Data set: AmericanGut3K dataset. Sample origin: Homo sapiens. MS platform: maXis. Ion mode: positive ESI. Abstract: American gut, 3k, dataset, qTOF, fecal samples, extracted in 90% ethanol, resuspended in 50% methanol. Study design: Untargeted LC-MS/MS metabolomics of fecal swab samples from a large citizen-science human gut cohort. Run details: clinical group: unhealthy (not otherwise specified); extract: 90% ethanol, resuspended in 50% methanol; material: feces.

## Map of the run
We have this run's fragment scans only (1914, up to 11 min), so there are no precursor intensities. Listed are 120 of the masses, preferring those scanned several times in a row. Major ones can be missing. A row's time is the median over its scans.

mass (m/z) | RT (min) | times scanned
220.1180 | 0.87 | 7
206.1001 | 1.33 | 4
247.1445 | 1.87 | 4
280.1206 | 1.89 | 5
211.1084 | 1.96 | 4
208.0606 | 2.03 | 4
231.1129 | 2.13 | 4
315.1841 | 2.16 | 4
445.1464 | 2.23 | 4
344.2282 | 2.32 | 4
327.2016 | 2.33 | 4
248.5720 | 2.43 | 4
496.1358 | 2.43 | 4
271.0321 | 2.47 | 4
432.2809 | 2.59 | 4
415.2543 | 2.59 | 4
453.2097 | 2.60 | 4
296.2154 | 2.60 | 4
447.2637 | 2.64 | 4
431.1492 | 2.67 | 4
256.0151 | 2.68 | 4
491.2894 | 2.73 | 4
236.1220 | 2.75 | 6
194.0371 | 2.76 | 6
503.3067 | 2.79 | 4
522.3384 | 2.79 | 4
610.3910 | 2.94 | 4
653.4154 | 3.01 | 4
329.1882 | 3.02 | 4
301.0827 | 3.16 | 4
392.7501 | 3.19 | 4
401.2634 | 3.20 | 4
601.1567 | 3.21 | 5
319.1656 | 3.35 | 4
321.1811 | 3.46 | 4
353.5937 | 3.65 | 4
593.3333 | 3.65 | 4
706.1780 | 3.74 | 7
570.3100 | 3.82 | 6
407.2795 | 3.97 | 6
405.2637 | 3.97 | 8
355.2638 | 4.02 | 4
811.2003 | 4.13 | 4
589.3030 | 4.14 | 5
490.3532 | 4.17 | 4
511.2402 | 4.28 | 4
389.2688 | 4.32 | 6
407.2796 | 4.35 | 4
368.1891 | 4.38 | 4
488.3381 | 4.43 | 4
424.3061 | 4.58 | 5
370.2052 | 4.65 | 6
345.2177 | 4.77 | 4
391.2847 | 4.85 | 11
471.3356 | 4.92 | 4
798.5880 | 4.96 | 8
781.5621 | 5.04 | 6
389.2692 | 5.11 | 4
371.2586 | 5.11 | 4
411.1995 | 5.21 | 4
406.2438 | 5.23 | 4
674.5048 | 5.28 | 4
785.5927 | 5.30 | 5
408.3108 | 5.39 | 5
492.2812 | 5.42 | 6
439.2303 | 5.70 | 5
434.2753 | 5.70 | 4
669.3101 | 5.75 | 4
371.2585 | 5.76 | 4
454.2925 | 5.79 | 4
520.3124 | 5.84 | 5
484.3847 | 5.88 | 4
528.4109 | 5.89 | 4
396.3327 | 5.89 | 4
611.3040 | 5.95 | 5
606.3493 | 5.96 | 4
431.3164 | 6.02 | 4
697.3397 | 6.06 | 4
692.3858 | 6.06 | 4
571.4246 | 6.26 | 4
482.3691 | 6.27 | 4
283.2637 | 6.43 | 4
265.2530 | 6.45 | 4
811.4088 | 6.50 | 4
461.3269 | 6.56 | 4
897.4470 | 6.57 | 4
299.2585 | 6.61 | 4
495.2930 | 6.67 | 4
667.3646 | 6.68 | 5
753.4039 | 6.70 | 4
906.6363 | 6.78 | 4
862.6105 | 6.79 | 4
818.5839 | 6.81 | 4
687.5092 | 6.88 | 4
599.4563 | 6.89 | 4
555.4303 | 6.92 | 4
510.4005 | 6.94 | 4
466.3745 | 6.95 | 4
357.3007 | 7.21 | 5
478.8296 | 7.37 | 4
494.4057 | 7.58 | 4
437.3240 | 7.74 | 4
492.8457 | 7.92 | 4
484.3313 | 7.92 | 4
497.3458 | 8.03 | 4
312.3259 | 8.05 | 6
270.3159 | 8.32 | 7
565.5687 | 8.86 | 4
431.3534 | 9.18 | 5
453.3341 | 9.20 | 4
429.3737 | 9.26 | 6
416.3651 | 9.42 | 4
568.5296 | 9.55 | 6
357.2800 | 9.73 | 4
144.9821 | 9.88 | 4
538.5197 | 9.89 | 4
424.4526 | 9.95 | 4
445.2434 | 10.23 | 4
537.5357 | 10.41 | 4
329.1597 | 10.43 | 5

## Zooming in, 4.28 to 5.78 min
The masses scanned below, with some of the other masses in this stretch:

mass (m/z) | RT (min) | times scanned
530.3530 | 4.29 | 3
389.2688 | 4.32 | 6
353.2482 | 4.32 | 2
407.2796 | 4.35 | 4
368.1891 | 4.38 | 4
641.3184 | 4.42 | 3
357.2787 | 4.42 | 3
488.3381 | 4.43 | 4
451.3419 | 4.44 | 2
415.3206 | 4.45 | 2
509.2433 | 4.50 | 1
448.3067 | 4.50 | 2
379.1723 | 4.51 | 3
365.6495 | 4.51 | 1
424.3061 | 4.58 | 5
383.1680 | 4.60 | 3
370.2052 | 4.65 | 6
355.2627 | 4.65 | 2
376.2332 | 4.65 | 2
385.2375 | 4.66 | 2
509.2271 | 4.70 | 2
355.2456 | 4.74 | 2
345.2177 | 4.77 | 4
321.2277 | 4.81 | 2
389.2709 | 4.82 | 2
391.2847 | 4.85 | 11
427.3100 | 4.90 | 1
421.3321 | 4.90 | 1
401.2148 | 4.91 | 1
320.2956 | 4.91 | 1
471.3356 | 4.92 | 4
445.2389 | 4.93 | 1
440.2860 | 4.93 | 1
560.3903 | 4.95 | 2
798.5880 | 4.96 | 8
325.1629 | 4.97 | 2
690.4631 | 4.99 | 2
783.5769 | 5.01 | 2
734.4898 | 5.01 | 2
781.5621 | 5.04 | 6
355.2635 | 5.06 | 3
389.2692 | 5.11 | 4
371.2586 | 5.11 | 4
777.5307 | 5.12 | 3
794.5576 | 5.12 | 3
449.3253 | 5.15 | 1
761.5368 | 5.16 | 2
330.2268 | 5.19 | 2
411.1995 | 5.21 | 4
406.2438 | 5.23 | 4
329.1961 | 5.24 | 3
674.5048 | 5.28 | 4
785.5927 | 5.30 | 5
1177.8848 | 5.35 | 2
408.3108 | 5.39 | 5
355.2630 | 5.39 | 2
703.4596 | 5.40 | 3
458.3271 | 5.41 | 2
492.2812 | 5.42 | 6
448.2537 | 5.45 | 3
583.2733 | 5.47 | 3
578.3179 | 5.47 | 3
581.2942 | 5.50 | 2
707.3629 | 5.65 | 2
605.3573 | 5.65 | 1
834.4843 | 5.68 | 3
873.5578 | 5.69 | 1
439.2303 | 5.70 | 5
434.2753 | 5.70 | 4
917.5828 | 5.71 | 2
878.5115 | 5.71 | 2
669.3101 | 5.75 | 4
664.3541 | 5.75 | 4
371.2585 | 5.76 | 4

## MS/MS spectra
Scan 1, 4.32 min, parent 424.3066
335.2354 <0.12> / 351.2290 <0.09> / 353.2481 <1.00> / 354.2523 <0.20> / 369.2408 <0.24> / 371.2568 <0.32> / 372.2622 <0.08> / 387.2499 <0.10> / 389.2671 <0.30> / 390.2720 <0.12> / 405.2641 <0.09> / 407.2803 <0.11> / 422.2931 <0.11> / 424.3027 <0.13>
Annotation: Likely formula C24H38O5 ([M+NH4]+, ion C24H42NO5+). Likely class: Steroids and steroid derivatives.
Annotated peaks:
- 424.3027: C24H42NO5+ (precursor)
- 407.2803: C24H39O5+ loss of NH3
- 389.2671: C24H37O4+ loss of H2O + NH3
- 371.2568: C24H35O3+ loss of 2 H2O + NH3
- 353.2481: C24H33O2+
- 335.2354: C24H31O+
Candidates for C24H38O5 [M+NH4]+, with the chance of each:
- 7-Ketodeoxycholic acid, CC(CCC(=O)O)C1CCC2C3C(=O)CC4CC(O)CCC4(C)C3CC(O)C12C (0.35)
- 3-alpha-7-beta-12-keto, CC(CCC(=O)O)C1CCC2C3C(O)CC4CC(O)CCC4(C)C3CC(=O)C12C (0.12)
- 3beta,7alpha,12alpha-Trihydroxychol-5-en-24-oic Acid, CC(CCC(=O)O)C1CCC2C3C(O)C=C4CC(O)CCC4(C)C3CC(O)C12C (0.09)
- not listed (0.44)

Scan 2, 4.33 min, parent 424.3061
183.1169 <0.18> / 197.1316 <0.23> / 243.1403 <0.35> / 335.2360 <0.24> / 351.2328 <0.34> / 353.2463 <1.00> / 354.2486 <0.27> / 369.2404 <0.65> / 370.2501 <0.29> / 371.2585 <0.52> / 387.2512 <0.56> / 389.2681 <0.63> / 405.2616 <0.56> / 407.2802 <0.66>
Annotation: The ion is C24H42NO5+. This scan alone may not settle the call.
Annotated peaks:
- 407.2802: C24H39O5+ loss of NH3
- 389.2681: C24H37O4+ loss of H2O + NH3
- 371.2585: C24H35O3+ loss of 2 H2O + NH3
- 370.2501: C24H34O3+•
- 353.2463: C24H33O2+
- 335.2360: C24H31O+
- 197.1316: C15H17+
- 183.1169: C14H15+
Candidates for C24H38O5 [M+NH4]+, with the chance of each:
- 3-alpha-7-beta-12-keto, CC(CCC(=O)O)C1CCC2C3C(O)CC4CC(O)CCC4(C)C3CC(=O)C12C (0.23)
- 7-Ketodeoxycholic acid, CC(CCC(=O)O)C1CCC2C3C(=O)CC4CC(O)CCC4(C)C3CC(O)C12C (0.12)
- 3beta,7alpha,12alpha-Trihydroxychol-5-en-24-oic Acid, CC(CCC(=O)O)C1CCC2C3C(O)C=C4CC(O)CCC4(C)C3CC(O)C12C (0.04)
- 6alpha,7alpha-Dihydroxy-3-oxo-5beta-cholan-24-oic Acid, CC(CCC(=O)O)C1CCC2C3C(O)C(O)C4CC(=O)CCC4(C)C3CCC12C (0.03)
- not listed (0.58)

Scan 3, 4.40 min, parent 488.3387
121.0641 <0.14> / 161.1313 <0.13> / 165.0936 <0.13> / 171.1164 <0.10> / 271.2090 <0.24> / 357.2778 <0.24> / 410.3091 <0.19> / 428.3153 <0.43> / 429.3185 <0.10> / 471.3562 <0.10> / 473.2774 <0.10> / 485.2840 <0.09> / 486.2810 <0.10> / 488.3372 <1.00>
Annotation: Best ion formula, uncertain: C29H46NO5+.

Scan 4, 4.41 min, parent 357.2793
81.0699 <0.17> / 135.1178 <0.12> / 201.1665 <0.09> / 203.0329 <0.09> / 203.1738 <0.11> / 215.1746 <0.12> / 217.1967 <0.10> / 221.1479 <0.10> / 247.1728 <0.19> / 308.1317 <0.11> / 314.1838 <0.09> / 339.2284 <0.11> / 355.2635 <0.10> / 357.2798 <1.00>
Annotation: Best ion formula, uncertain: C24H37O2+.

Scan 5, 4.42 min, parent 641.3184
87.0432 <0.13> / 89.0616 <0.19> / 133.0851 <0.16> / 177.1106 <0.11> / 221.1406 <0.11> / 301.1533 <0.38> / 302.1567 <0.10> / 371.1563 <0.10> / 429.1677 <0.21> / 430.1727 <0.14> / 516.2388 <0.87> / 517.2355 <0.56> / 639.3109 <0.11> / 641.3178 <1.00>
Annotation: Small ions: 87.0432 C4H7O2+.

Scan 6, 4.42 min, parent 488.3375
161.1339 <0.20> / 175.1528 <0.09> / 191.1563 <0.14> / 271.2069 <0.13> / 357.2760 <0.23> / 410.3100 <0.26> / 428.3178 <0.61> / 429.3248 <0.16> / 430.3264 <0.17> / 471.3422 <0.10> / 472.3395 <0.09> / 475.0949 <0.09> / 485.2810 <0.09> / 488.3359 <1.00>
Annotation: Best ion formula, uncertain: C29H46NO5+. This scan alone may not settle the call.

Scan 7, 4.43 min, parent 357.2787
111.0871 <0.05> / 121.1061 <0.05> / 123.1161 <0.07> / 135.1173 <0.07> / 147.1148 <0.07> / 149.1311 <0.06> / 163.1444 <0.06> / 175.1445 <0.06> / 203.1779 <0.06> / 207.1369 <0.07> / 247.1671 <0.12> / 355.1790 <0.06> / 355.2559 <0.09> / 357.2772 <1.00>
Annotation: Best ion formula, uncertain: C24H37O2+.

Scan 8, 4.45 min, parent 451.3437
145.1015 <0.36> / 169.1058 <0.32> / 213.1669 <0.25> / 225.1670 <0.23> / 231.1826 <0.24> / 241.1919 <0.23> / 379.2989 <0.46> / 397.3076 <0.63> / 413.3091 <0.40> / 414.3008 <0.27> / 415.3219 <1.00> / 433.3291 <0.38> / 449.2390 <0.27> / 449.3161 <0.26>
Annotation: Best ion formula, uncertain: C27H47O5+.

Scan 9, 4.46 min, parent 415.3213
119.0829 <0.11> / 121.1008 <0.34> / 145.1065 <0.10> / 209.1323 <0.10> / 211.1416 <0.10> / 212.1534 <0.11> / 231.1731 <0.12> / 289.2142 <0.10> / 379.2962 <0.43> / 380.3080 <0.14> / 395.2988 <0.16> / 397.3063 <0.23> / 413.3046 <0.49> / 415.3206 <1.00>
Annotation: The ion is C27H43O3+.

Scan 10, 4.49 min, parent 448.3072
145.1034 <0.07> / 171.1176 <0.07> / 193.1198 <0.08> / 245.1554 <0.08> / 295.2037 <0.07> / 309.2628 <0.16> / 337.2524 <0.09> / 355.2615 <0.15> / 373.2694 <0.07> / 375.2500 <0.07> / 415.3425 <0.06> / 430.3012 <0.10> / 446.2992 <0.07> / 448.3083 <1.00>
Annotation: Unknown.

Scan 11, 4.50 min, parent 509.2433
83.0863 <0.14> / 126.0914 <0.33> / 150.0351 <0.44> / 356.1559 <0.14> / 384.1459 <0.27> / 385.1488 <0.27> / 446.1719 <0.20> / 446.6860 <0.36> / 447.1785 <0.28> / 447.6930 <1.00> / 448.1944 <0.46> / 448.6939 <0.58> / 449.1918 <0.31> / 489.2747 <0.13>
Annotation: Small ions: 126.0914 C7H12NO+, 83.0863 C6H11+.

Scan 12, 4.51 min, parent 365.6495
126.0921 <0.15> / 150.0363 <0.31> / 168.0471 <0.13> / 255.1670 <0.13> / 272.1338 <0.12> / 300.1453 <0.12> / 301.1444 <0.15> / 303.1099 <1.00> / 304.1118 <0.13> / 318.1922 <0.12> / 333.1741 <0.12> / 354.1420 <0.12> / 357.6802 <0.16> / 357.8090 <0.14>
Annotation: Small ions: 126.0921 C7H12NO+.

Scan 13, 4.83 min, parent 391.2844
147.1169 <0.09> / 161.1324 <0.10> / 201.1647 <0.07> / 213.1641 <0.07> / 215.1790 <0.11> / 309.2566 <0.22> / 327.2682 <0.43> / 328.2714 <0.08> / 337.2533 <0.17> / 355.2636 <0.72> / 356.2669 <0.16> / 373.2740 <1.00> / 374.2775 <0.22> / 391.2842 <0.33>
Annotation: Level 3: C24H38O4 | [M+H]+ | 12-Ketolithocholic acid or isomer | CC(CCC(=O)O)C1CCC2C3CCC4CC(O)CCC4(C)C3CC(=O)C12C.
Annotated peaks:
- 391.2842: C24H39O4+ (precursor)
- 373.2740: C24H37O3+ loss of H2O
- 355.2636: C24H35O2+ loss of 2 H2O
- 337.2533: C24H33O+ loss of 3 H2O
- 327.2682: C23H35O+ loss of CH2O2 + H2O
- 309.2566: C23H33+
- 215.1790: C16H23+
- 213.1641: C16H21+
- 161.1324: C12H17+
- 147.1169: C11H15+

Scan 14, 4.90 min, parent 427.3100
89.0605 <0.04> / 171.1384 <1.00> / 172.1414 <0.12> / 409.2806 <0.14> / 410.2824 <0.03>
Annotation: Small ions: 171.1384 C10H19O2+. Tentative formulas, best first: C22H43N4O2S+ 0.32.

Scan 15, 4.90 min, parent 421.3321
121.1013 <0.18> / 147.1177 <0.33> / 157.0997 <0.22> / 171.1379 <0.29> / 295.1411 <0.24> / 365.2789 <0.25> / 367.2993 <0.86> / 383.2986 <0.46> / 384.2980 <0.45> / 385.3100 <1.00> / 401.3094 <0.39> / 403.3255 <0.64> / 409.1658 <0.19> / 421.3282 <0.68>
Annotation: The ion is C26H45O4+.

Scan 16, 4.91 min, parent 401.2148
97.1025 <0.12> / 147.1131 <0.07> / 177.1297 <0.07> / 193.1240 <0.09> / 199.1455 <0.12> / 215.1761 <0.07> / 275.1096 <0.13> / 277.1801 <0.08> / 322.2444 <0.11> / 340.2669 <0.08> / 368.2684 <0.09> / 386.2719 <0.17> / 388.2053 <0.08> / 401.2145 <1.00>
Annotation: The ion is C18H34NaO8+. This scan alone may not settle the call.

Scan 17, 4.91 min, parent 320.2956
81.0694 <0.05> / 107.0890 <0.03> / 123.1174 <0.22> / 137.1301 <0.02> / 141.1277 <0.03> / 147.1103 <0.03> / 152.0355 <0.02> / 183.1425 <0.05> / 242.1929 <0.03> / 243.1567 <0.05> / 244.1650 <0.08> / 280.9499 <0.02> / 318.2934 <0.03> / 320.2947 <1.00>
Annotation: Best ion formula, uncertain: C21H38NO+.

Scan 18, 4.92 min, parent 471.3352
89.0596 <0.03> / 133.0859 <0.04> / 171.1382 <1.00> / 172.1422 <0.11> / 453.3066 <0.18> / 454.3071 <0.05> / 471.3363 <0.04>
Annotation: Small ions: 171.1382 C10H19O2+. Tentative formulas, best first: C27H43N4O3+ 0.11.

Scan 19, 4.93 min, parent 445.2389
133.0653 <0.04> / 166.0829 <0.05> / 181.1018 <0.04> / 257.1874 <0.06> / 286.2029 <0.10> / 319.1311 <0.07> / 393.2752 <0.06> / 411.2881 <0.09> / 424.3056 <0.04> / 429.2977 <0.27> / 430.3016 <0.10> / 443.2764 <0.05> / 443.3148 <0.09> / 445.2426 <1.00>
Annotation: Best ion formula, uncertain: C20H38NaO9+. This scan alone may not settle the call.

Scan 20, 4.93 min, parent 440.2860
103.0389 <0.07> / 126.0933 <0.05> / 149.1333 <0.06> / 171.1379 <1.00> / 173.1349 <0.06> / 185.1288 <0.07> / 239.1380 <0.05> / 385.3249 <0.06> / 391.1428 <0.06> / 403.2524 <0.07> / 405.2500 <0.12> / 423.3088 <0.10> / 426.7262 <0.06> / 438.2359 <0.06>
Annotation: [M+NH4]+ of C20H38O9, probably CCCCCCCC(=O)OCCOCCOCCOCCOCCOCC(=O)O. This scan alone may not settle the call.
Annotated peaks:
- 405.2500: C20H37O8+ loss of H2O + NH3
- 171.1379: C10H19O2+ (*CCOC(=O)CCCCCCC)
- 103.0389: C4H7O3+ (*CCOCC(=O)O)
Candidates for C20H38O9 [M+NH4]+, with the chance of each:
- CCCCCCCC(=O)OCCOCCOCCOCCOCCOCC(=O)O (0.72)
- not listed (0.28)

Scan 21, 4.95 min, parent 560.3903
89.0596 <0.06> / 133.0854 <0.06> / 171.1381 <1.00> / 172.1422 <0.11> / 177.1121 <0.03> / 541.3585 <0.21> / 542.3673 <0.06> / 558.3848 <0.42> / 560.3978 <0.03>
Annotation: Small ions: 171.1381 C10H19O2+, 89.0596 C4H9O2+.

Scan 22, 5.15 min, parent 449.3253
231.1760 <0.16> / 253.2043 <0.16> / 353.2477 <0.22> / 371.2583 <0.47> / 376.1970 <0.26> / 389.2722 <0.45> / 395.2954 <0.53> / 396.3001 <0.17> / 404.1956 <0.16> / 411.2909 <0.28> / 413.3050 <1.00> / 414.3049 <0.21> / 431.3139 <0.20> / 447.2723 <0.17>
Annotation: The ion is C27H45O5+. Likely class: Steroids and steroid derivatives.
Annotated peaks:
- 431.3139: C27H43O4+ loss of H2O
- 413.3050: C27H41O3+ loss of 2 H2O
- 395.2954: C27H39O2+ loss of 3 H2O
- 371.2583: C24H35O3+
- 353.2477: C24H33O2+

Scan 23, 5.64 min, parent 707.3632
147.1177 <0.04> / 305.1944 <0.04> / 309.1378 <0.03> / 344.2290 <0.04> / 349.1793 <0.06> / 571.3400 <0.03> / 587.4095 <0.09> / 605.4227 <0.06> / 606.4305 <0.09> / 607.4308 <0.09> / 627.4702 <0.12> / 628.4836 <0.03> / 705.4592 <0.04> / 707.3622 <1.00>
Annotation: No confident match or formula.

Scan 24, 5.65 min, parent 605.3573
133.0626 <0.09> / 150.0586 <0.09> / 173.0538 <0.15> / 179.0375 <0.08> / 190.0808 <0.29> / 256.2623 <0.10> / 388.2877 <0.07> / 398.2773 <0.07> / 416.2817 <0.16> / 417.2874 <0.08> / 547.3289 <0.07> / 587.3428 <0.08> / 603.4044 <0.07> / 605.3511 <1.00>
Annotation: Best formula C29H45FN8O5 as [M+H]+; not identified further.
Annotated peaks:
- 605.3511: C29H46FN8O5+ (precursor)
- 587.3428: C29H44FN8O4+ loss of H2O
- 256.2623: C16H34NO+
- 179.0375: C9H6FNO2+•
- 150.0586: C8H7FN2+•

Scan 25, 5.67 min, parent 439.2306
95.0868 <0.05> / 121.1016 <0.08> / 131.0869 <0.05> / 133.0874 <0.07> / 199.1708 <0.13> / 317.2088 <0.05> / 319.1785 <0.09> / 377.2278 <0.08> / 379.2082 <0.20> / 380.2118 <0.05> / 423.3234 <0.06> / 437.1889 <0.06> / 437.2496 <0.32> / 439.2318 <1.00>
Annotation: Best ion formula, uncertain: C21H36NaO8+.

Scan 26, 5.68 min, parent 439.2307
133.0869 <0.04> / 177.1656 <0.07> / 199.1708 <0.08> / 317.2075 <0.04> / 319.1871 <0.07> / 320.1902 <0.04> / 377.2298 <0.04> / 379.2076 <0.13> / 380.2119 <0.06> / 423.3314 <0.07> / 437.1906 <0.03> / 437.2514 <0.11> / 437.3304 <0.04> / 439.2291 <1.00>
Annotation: Best ion formula, uncertain: C21H36NaO8+.

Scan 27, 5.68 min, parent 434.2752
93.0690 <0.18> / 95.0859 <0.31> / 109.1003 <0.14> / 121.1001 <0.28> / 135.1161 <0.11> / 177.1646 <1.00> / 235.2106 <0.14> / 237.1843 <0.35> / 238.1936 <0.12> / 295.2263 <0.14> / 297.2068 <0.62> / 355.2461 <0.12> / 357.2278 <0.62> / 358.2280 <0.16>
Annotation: Likely formula C21H36O8 ([M+NH4]+, ion C21H40NO8+).
Annotated peaks:
- 357.2278: C19H33O6+ loss of C2H7NO2
- 355.2461: C20H35O5+ loss of CH5NO3
- 297.2068: C17H29O4+
- 295.2263: C18H31O3+
- 237.1843: C15H25O2+
- 135.1161: C10H15+
- 121.1001: C9H13+
- 109.1003: C8H13+
- 95.0859: C7H11+
- 93.0690: C7H9+
Candidates for C21H36O8 [M+NH4]+, with the chance of each:
- [7-acetyloxy-4,4-bis(3-acetyloxypropyl)heptyl] acetate, CC(=O)OCCCC(CCCOC(C)=O)(CCCOC(C)=O)CCCOC(C)=O (0.07)
- [(2S,3S,4R)-2,3,4-triacetyloxytridecyl] acetate, CCCCCCCCCC(OC(C)=O)C(OC(C)=O)C(COC(C)=O)OC(C)=O (0.05)
- not listed (0.88)

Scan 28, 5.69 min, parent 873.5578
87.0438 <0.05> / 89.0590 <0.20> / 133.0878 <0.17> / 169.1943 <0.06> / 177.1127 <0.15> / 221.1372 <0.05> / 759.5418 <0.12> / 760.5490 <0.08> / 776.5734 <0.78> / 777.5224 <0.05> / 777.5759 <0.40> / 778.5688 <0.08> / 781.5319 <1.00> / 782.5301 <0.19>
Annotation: Small ions: 169.1943 C12H25+, 89.0590 C4H9O2+, 87.0438 C4H7O2+.

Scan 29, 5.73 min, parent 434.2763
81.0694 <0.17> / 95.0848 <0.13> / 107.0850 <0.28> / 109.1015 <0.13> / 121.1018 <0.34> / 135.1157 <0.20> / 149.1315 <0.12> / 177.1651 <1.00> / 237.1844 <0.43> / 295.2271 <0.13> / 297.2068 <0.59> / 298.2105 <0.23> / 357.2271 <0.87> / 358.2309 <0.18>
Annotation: Likely formula C21H36O8 ([M+NH4]+, ion C21H40NO8+). Likely class: Carboxylic acids and derivatives.
Annotated peaks:
- 357.2271: C19H33O6+ loss of C2H7NO2
- 297.2068: C17H29O4+
- 295.2271: C18H31O3+
- 237.1844: C15H25O2+
- 149.1315: C11H17+
- 135.1157: C10H15+
- 121.1018: C9H13+
- 109.1015: C8H13+
- 107.0850: C8H11+
- 95.0848: C7H11+
- 81.0694: C6H9+
Candidates for C21H36O8 [M+NH4]+, with the chance of each:
- [7-acetyloxy-4,4-bis(3-acetyloxypropyl)heptyl] acetate, CC(=O)OCCCC(CCCOC(C)=O)(CCCOC(C)=O)CCCOC(C)=O (0.08)
- [(2S,3S,4R)-2,3,4-triacetyloxytridecyl] acetate, CCCCCCCCCC(OC(C)=O)C(OC(C)=O)C(COC(C)=O)OC(C)=O (0.05)
- not listed (0.87)

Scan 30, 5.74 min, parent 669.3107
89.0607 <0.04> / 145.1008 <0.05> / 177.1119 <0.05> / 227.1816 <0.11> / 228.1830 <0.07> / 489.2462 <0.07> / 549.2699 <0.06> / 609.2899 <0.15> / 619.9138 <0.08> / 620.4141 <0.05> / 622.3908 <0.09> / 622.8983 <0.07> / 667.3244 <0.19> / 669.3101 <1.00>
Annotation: Best ion formula, uncertain: C31H50NaO14+. This scan alone may not settle the call.

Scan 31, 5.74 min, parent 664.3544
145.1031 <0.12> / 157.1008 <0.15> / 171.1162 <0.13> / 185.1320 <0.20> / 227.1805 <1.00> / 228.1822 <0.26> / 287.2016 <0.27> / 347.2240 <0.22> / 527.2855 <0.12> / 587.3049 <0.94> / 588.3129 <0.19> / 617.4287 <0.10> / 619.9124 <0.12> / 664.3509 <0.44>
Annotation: Best ion formula, uncertain: C31H54NO14+. Another ion of the same compound would help confirm this.
Annotated peaks:
- 664.3509: C31H54NO14+ (precursor)
- 588.3129: C29H48O12+•
- 587.3049: C29H47O12+ loss of C2H7NO2
- 527.2855: C27H43O10+
- 347.2240: C24H29NO+•
- 287.2016: C19H27O2+
- 185.1320: C14H17+
- 171.1162: C13H15+
- 157.1008: C12H13+

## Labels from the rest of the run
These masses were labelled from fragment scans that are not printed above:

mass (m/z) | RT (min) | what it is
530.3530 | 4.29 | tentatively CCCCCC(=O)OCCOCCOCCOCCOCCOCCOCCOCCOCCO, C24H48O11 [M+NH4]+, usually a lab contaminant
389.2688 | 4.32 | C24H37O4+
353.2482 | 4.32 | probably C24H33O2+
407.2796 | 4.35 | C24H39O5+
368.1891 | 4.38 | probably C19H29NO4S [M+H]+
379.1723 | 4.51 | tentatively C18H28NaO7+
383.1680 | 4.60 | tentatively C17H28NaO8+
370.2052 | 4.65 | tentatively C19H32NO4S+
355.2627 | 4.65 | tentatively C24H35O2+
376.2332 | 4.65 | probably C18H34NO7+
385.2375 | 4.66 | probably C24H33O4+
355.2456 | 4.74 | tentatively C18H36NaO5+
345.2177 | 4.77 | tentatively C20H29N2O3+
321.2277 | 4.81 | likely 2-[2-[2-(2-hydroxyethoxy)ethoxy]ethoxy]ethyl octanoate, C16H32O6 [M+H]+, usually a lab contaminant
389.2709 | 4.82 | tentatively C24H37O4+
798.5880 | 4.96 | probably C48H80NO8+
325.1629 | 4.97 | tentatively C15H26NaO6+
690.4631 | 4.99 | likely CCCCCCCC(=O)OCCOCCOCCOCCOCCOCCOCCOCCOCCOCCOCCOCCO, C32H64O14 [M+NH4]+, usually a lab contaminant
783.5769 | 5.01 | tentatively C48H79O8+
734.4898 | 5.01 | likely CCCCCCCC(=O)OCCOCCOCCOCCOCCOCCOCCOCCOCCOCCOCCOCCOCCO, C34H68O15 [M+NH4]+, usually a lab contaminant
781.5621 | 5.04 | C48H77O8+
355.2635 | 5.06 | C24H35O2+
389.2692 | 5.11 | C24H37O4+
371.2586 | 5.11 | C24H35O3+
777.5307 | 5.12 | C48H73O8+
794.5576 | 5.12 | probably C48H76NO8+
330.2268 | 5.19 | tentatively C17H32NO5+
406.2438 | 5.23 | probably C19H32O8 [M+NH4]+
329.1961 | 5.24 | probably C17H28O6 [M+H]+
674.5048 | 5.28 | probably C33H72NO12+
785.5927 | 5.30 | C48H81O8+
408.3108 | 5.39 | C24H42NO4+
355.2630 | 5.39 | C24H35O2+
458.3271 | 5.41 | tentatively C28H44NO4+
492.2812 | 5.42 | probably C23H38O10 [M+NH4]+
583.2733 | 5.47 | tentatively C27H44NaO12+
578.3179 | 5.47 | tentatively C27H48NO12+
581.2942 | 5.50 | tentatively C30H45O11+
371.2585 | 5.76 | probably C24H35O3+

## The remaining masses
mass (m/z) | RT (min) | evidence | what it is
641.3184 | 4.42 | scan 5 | unknown
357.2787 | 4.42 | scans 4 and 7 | tentatively C24H37O2+
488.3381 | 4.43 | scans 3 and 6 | tentatively C29H46NO5+
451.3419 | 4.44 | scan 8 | tentatively C27H47O5+
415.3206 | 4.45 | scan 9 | probably C27H43O3+
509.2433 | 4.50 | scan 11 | unknown
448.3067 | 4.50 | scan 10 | unknown
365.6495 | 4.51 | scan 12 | unknown
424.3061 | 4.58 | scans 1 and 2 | probably C24H38O5 [M+NH4]+
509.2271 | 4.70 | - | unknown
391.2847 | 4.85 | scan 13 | tentatively 12-Ketolithocholic acid or an isomer, C24H38O4 [M+H]+
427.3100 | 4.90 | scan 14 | unknown
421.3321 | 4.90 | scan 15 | probably C26H45O4+
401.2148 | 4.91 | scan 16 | probably C18H34NaO8+
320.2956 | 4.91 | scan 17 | tentatively C21H38NO+
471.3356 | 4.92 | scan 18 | unknown
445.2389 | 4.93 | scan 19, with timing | probably [M+Na]+ of the molecule that gives 440.2860 (likely CCCCCCCC(=O)OCCOCCOCCOCCOCCOCC(=O)O), usually a lab contaminant
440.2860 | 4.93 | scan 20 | likely CCCCCCCC(=O)OCCOCCOCCOCCOCCOCC(=O)O, C20H38O9 [M+NH4]+, usually a lab contaminant
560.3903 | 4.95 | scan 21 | unknown
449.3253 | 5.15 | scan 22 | C27H45O5+
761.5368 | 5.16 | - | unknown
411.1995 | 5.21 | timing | probably [M+Na]+ of the molecule that gives 406.2438 (C19H32O8)
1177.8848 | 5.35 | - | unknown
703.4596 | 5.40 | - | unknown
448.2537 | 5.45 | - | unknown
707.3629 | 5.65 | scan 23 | unknown
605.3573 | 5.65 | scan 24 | probably C29H45FN8O5 [M+H]+
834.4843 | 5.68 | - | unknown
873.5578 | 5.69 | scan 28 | unknown
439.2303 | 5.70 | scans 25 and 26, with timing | probably [M+Na]+ of the molecule that gives 434.2753 (C21H36O8)
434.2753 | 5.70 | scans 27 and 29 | probably C21H36O8 [M+NH4]+
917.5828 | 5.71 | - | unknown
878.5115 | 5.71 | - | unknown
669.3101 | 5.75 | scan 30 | tentatively C31H50NaO14+
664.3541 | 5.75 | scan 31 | tentatively C31H54NO14+

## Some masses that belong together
- At 4.93 min, 2 masses probably come from one molecule, likely CCCCCCCC(=O)OCCOCCOCCOCCOCCOCC(=O)O (C20H38O9), usually a lab contaminant: 440.2860 [M+NH4]+ and 445.2389 [M+Na]+.
- At 5.23 min, 2 masses probably come from one molecule, C19H32O8: 406.2438 [M+NH4]+ and 411.1995 [M+Na]+.
- At 5.70 min, 2 masses probably come from one molecule, C21H36O8: 434.2753 [M+NH4]+ and 439.2303 [M+Na]+.